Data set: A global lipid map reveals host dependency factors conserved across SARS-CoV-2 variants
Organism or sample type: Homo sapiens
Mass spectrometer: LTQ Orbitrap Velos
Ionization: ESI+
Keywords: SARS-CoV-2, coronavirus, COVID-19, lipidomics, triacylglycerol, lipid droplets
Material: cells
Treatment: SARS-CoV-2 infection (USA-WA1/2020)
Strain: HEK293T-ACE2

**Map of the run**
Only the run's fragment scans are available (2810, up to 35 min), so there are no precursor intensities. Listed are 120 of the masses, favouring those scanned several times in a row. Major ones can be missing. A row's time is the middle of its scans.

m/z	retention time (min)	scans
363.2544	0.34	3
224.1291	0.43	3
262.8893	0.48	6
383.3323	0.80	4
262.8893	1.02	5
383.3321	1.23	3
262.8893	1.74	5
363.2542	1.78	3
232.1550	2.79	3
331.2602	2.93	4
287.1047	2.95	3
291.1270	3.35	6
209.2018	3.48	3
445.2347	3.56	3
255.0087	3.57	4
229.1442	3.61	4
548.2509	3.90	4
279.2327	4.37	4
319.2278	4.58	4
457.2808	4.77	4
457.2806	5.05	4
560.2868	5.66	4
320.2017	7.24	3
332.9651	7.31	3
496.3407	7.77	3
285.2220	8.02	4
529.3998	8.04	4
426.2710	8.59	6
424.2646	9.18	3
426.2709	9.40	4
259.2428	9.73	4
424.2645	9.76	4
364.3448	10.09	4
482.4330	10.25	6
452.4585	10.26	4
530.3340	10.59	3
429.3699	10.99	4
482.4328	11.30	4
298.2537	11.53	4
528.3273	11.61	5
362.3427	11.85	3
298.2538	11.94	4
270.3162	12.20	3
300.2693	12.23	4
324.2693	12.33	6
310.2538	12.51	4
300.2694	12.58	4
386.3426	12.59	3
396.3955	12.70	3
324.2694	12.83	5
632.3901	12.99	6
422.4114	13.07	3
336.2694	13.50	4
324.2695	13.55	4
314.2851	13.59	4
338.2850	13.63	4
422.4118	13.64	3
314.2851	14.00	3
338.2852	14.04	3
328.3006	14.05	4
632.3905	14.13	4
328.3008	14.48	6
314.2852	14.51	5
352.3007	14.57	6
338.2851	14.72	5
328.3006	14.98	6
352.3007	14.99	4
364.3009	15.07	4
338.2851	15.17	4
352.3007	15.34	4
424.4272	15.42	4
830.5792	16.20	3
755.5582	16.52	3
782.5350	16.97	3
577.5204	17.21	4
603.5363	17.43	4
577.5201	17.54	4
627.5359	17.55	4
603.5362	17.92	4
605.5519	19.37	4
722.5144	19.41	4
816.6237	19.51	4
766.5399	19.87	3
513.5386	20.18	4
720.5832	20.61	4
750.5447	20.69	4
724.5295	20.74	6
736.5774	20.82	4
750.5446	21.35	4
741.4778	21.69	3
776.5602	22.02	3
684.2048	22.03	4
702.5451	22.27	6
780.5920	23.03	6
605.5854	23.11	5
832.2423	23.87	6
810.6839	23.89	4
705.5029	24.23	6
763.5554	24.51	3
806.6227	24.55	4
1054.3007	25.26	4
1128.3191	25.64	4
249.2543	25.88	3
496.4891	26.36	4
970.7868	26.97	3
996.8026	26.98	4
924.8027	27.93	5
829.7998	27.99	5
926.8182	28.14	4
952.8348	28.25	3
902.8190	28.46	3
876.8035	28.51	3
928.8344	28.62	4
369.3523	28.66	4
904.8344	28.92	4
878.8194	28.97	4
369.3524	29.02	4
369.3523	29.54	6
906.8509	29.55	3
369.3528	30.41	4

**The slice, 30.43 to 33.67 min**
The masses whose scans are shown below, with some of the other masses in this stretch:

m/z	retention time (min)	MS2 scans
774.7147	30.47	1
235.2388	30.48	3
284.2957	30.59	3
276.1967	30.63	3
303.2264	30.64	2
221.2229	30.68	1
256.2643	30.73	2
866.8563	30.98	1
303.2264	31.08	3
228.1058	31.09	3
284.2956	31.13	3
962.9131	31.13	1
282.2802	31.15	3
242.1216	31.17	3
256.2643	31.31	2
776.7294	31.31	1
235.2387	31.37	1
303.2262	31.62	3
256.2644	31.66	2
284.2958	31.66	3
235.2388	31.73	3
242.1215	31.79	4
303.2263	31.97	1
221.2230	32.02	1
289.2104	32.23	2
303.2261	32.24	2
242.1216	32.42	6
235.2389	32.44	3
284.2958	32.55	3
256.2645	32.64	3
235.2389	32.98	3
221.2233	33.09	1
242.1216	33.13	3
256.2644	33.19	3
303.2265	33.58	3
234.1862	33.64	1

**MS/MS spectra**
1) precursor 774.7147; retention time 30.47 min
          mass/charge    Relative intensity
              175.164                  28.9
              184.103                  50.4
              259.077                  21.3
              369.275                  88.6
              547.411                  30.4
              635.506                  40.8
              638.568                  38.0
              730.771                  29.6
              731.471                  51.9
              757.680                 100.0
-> Ion formula probably C53H92NO2+. A better scan would help confirm this.

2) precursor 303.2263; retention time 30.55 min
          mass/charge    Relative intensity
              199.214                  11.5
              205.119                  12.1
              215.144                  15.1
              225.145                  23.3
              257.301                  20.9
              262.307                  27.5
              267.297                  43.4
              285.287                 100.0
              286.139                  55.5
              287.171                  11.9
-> Ion formula probably C13H32N2NaO4+. This ion alone may not settle the call. Some main peaks are unassigned, so the spectrum may be mixed.

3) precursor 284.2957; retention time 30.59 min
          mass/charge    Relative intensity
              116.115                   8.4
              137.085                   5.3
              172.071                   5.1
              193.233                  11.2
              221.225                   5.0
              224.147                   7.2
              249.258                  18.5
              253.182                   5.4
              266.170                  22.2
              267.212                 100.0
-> Ion formula probably C18H38NO+. Some main peaks are unassigned, so the spectrum may be mixed.

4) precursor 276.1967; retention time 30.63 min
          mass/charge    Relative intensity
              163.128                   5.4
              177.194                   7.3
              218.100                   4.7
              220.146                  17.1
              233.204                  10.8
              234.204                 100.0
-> Ion formula probably C17H26NO2+. Some main peaks are unassigned, so the spectrum may be mixed.

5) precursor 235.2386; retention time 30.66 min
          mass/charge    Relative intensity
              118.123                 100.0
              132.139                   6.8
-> Ion formula probably C12H31N2O2+. A better scan would help confirm this. Estimated probability 0.80.
Fragment ions: 118.123 C6H16NO+ | 132.139 C7H18NO+

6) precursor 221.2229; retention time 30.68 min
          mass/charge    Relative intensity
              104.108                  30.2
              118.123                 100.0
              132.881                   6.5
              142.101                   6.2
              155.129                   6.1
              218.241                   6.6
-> By mass alone: 118.123 C6H16NO+, 104.108 C5H14NO+.

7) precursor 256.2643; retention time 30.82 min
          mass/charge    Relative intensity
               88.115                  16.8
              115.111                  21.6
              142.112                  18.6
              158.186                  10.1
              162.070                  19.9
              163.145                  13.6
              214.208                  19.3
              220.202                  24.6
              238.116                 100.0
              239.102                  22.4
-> Ion formula C16H34NO+; adduct and structure open. A better scan would help confirm this. Some main peaks are unassigned, so the spectrum may be mixed.

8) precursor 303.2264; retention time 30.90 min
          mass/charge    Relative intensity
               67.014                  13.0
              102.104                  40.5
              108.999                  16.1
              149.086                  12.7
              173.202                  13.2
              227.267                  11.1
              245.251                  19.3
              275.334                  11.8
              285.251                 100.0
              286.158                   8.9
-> Ion formula probably C13H32N2NaO4+. This ion alone may not settle the call. Some main peaks are unassigned, so the spectrum may be mixed.

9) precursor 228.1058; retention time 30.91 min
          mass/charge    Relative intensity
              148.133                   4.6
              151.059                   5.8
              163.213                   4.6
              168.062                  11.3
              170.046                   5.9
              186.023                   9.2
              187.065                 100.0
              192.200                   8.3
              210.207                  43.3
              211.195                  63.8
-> Ion formula probably C11H18NO2S+. A better scan would help confirm this.

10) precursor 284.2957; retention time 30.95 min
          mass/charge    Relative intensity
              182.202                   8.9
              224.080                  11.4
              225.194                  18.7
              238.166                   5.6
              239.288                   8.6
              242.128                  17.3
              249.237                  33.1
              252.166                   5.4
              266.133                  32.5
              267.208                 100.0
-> Ion formula probably C18H38NO+. Some main peaks are unassigned, so the spectrum may be mixed.

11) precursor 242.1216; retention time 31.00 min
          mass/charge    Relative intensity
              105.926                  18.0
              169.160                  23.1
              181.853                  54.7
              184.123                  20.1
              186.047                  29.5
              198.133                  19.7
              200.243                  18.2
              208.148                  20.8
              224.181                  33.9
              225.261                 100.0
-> Losses from the precursor: CO2 to 198.133.

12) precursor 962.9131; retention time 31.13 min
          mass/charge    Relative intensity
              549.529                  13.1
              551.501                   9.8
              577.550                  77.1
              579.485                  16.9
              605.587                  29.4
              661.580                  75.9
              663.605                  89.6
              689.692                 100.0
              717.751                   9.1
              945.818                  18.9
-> Ion formula probably C61H120NO6+. Some main peaks are unassigned, so the spectrum may be mixed.

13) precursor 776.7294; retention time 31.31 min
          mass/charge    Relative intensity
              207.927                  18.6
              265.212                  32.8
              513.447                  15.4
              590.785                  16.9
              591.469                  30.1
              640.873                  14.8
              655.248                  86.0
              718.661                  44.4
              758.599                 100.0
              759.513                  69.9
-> Ion formula probably C53H94NO2+. A better scan would help confirm this.

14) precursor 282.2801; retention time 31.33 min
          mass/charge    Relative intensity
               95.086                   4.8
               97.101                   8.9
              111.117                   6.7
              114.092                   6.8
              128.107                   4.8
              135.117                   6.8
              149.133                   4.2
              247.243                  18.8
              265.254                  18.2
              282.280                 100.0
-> Tentatively the lipid FA 18:1 amide (C18H35NO, [M+H]+). Estimated probability 0.61.
Fragment ions: 95.086 C7H11+ | 97.101 C7H13+ | 111.117 C8H15+ | 114.092 C6H12NO+ | 128.107 C7H14NO+ | 135.117 C10H15+ | 149.133 C11H17+ | 247.243 C18H31+ | 265.254 C18H33O+ | 282.280 precursor

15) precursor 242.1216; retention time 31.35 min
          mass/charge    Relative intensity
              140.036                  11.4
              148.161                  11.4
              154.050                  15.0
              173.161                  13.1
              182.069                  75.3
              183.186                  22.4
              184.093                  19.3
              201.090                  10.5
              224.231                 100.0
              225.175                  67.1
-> Ion formula probably C12H20NO2S+. A better scan would help confirm this. Some main peaks are unassigned, so the spectrum may be mixed.

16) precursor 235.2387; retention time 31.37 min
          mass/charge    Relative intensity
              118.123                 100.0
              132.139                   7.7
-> Ion formula probably C12H31N2O2+. Estimated probability 0.86.
Fragment ions: 118.123 C6H16NO+ | 132.139 C7H18NO+

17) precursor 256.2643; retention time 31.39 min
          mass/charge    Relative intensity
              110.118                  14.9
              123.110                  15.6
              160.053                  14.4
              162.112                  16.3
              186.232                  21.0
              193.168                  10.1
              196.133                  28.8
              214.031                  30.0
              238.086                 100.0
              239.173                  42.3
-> Ion formula probably C16H34NO+. A better scan would help confirm this. Some main peaks are unassigned, so the spectrum may be mixed.

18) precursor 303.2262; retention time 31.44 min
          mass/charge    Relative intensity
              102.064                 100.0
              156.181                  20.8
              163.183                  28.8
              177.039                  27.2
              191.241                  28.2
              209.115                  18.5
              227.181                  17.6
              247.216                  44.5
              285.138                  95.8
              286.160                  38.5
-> Ion formula probably C13H32N2NaO4+. This ion alone may not settle the call. Some main peaks are unassigned, so the spectrum may be mixed.

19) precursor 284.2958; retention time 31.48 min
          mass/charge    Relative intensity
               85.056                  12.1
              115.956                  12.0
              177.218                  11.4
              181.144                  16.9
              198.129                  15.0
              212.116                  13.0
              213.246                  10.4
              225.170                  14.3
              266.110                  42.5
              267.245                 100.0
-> Ion formula probably C18H38NO+. Some main peaks are unassigned, so the spectrum may be mixed.

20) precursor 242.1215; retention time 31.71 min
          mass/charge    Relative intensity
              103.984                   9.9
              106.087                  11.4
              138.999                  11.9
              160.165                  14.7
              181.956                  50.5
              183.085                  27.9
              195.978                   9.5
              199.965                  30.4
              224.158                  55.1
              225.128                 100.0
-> Ion formula probably C12H20NO2S+. A better scan would help confirm this. Some main peaks are unassigned, so the spectrum may be mixed.

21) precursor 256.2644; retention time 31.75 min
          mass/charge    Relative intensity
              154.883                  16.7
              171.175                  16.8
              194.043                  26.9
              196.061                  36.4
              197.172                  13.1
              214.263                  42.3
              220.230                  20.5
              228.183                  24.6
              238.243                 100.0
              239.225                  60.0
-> Ion formula probably C16H34NO+. A better scan would help confirm this. Some main peaks are unassigned, so the spectrum may be mixed.

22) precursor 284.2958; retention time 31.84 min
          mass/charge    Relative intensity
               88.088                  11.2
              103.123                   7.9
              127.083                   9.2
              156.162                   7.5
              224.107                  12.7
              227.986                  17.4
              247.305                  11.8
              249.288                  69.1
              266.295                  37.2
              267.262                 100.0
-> Ion formula probably C18H38NO+. A better scan would help confirm this. Some main peaks are unassigned, so the spectrum may be mixed.

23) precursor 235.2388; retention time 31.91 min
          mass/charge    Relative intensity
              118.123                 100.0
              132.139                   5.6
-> Ion formula C12H31N2O2+; adduct and structure open. A better scan would help confirm this. Estimated probability 0.95.
Fragment ions: 118.123 C6H16NO+ | 132.139 C7H18NO+

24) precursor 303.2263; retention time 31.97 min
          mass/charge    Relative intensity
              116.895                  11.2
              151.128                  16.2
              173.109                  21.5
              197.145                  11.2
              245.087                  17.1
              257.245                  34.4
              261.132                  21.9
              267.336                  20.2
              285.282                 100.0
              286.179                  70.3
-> Ion formula probably C13H32N2NaO4+. This ion alone may not settle the call. Some main peaks are unassigned, so the spectrum may be mixed.

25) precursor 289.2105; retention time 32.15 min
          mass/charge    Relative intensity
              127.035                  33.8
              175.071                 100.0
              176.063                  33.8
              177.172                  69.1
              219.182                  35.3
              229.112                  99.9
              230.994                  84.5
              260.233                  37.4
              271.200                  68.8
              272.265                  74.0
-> Losses from the precursor: H2O to 271.200.

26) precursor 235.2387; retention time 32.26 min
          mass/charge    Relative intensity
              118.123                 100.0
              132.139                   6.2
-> Ion formula probably C12H31N2O2+. Estimated probability 0.64.
Fragment ions: 118.123 C6H16NO+ | 132.139 C7H18NO+

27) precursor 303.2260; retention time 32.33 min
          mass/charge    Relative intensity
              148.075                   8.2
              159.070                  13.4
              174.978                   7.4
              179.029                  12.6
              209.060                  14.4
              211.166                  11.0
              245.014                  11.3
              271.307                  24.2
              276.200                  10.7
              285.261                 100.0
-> Ion formula probably C13H32N2NaO4+. This ion alone may not settle the call. Some main peaks are unassigned, so the spectrum may be mixed.

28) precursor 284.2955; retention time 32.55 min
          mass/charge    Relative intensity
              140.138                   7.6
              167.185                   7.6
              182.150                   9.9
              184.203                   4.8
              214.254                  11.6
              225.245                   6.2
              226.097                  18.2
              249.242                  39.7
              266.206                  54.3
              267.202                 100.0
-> Ion formula probably C18H38NO+. Some main peaks are unassigned, so the spectrum may be mixed.

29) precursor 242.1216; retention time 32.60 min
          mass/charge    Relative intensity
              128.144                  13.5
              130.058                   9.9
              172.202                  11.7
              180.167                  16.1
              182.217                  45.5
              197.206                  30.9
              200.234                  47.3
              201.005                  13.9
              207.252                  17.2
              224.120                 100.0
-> Ion formula probably C12H20NO2S+. A better scan would help confirm this. Some main peaks are unassigned, so the spectrum may be mixed.

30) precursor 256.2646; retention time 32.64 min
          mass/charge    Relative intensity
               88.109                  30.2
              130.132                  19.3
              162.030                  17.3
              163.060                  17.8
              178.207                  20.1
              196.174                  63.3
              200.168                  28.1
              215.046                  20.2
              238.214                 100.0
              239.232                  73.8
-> Ion formula probably C16H34NO+. A better scan would help confirm this. Some main peaks are unassigned, so the spectrum may be mixed.

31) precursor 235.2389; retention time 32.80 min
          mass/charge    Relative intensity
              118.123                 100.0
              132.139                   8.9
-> Ion formula C12H31N2O2+; adduct and structure open. A better scan would help confirm this. Estimated probability 0.95.
Fragment ions: 118.123 C6H16NO+ | 132.139 C7H18NO+

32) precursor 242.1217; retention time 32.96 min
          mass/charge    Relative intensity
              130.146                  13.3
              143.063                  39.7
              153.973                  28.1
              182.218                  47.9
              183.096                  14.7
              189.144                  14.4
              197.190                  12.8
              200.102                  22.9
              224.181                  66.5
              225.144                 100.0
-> Ion formula probably C12H20NO2S+. A better scan would help confirm this. Some main peaks are unassigned, so the spectrum may be mixed.

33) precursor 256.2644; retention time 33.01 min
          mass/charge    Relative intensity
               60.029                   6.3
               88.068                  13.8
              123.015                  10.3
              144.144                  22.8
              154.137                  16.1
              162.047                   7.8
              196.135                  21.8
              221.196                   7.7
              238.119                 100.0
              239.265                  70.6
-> Ion formula probably C16H34NO+. A better scan would help confirm this. Some main peaks are unassigned, so the spectrum may be mixed.

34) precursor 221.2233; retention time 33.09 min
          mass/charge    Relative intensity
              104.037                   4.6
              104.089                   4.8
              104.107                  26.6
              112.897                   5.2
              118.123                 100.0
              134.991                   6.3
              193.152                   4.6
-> By mass alone: 118.123 C6H16NO+, 104.107 C5H14NO+.

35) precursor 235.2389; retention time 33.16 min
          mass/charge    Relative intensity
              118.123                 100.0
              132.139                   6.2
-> Ion formula C12H31N2O2+; adduct and structure open. A better scan would help confirm this. Estimated probability 0.95.
Fragment ions: 118.123 C6H16NO+ | 132.139 C7H18NO+

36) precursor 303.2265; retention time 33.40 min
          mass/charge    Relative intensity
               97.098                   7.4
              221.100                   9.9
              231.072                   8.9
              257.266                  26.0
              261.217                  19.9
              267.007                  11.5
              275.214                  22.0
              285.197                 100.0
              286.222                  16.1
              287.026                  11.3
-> Ion formula probably C13H32N2NaO4+. This ion alone may not settle the call. Some main peaks are unassigned, so the spectrum may be mixed.

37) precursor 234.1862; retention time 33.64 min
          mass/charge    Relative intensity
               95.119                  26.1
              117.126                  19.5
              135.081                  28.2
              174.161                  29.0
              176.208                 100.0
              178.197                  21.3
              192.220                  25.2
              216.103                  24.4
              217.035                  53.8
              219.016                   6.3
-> By mass alone: 135.081 C9H11O+.

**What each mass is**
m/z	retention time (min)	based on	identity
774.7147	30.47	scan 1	tentatively C53H92NO2+
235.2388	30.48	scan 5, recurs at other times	tentatively C12H31N2O2+ (perhaps background, or a peak's tail)
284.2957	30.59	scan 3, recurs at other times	tentatively C18H38NO+ (the spectrum may be mixed) (perhaps background, or a peak's tail)
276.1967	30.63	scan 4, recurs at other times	tentatively C17H26NO2+ (the spectrum may be mixed) (perhaps background, or a peak's tail)
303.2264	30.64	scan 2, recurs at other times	tentatively C13H32N2NaO4+ (the spectrum may be mixed) (perhaps background, or a peak's tail)
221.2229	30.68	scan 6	unassigned
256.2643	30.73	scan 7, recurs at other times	probably C16H34NO+ (the spectrum may be mixed) (perhaps background, or a peak's tail)
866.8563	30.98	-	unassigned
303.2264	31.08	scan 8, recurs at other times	tentatively C13H32N2NaO4+ (the spectrum may be mixed) (perhaps background, or a peak's tail)
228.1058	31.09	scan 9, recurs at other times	tentatively C11H18NO2S+ (perhaps background, or a peak's tail)
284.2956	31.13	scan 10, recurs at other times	tentatively C18H38NO+ (the spectrum may be mixed) (perhaps background, or a peak's tail)
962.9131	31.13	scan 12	tentatively C61H120NO6+ (the spectrum may be mixed)
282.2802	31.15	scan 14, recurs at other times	tentatively FA 18:1 amide, C18H35NO [M+H]+, usually a lab contaminant (perhaps background, or a peak's tail)
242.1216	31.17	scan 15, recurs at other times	tentatively C12H20NO2S+ (the spectrum may be mixed) (perhaps background, or a peak's tail)
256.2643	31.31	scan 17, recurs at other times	tentatively C16H34NO+ (the spectrum may be mixed) (perhaps background, or a peak's tail)
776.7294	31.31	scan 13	tentatively C53H94NO2+
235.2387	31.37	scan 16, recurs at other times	tentatively C12H31N2O2+ (perhaps background, or a peak's tail)
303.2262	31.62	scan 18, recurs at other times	tentatively C13H32N2NaO4+ (the spectrum may be mixed) (perhaps background, or a peak's tail)
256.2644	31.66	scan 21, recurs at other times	tentatively C16H34NO+ (the spectrum may be mixed) (perhaps background, or a peak's tail)
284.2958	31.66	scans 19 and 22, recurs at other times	tentatively C18H38NO+ (the spectrum may be mixed) (perhaps background, or a peak's tail)
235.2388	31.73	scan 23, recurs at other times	probably C12H31N2O2+ (perhaps background, or a peak's tail)
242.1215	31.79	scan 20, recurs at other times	tentatively C12H20NO2S+ (the spectrum may be mixed) (perhaps background, or a peak's tail)
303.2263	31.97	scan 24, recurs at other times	tentatively C13H32N2NaO4+ (the spectrum may be mixed) (perhaps background, or a peak's tail)
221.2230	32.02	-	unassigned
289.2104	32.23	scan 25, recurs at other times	unassigned (perhaps background, or a peak's tail)
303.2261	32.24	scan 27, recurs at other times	tentatively C13H32N2NaO4+ (the spectrum may be mixed) (perhaps background, or a peak's tail)
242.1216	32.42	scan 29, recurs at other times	tentatively C12H20NO2S+ (the spectrum may be mixed) (perhaps background, or a peak's tail)
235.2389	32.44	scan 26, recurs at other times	tentatively C12H31N2O2+ (perhaps background, or a peak's tail)
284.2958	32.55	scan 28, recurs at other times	tentatively C18H38NO+ (the spectrum may be mixed) (perhaps background, or a peak's tail)
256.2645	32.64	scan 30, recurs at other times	tentatively C16H34NO+ (the spectrum may be mixed) (perhaps background, or a peak's tail)
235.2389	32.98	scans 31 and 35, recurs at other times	probably C12H31N2O2+ (perhaps background, or a peak's tail)
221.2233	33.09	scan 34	unassigned
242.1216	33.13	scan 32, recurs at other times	tentatively C12H20NO2S+ (the spectrum may be mixed) (perhaps background, or a peak's tail)
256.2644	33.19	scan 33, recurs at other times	tentatively C16H34NO+ (the spectrum may be mixed) (perhaps background, or a peak's tail)
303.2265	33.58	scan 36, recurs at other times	tentatively C13H32N2NaO4+ (the spectrum may be mixed) (perhaps background, or a peak's tail)
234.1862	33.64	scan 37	unassigned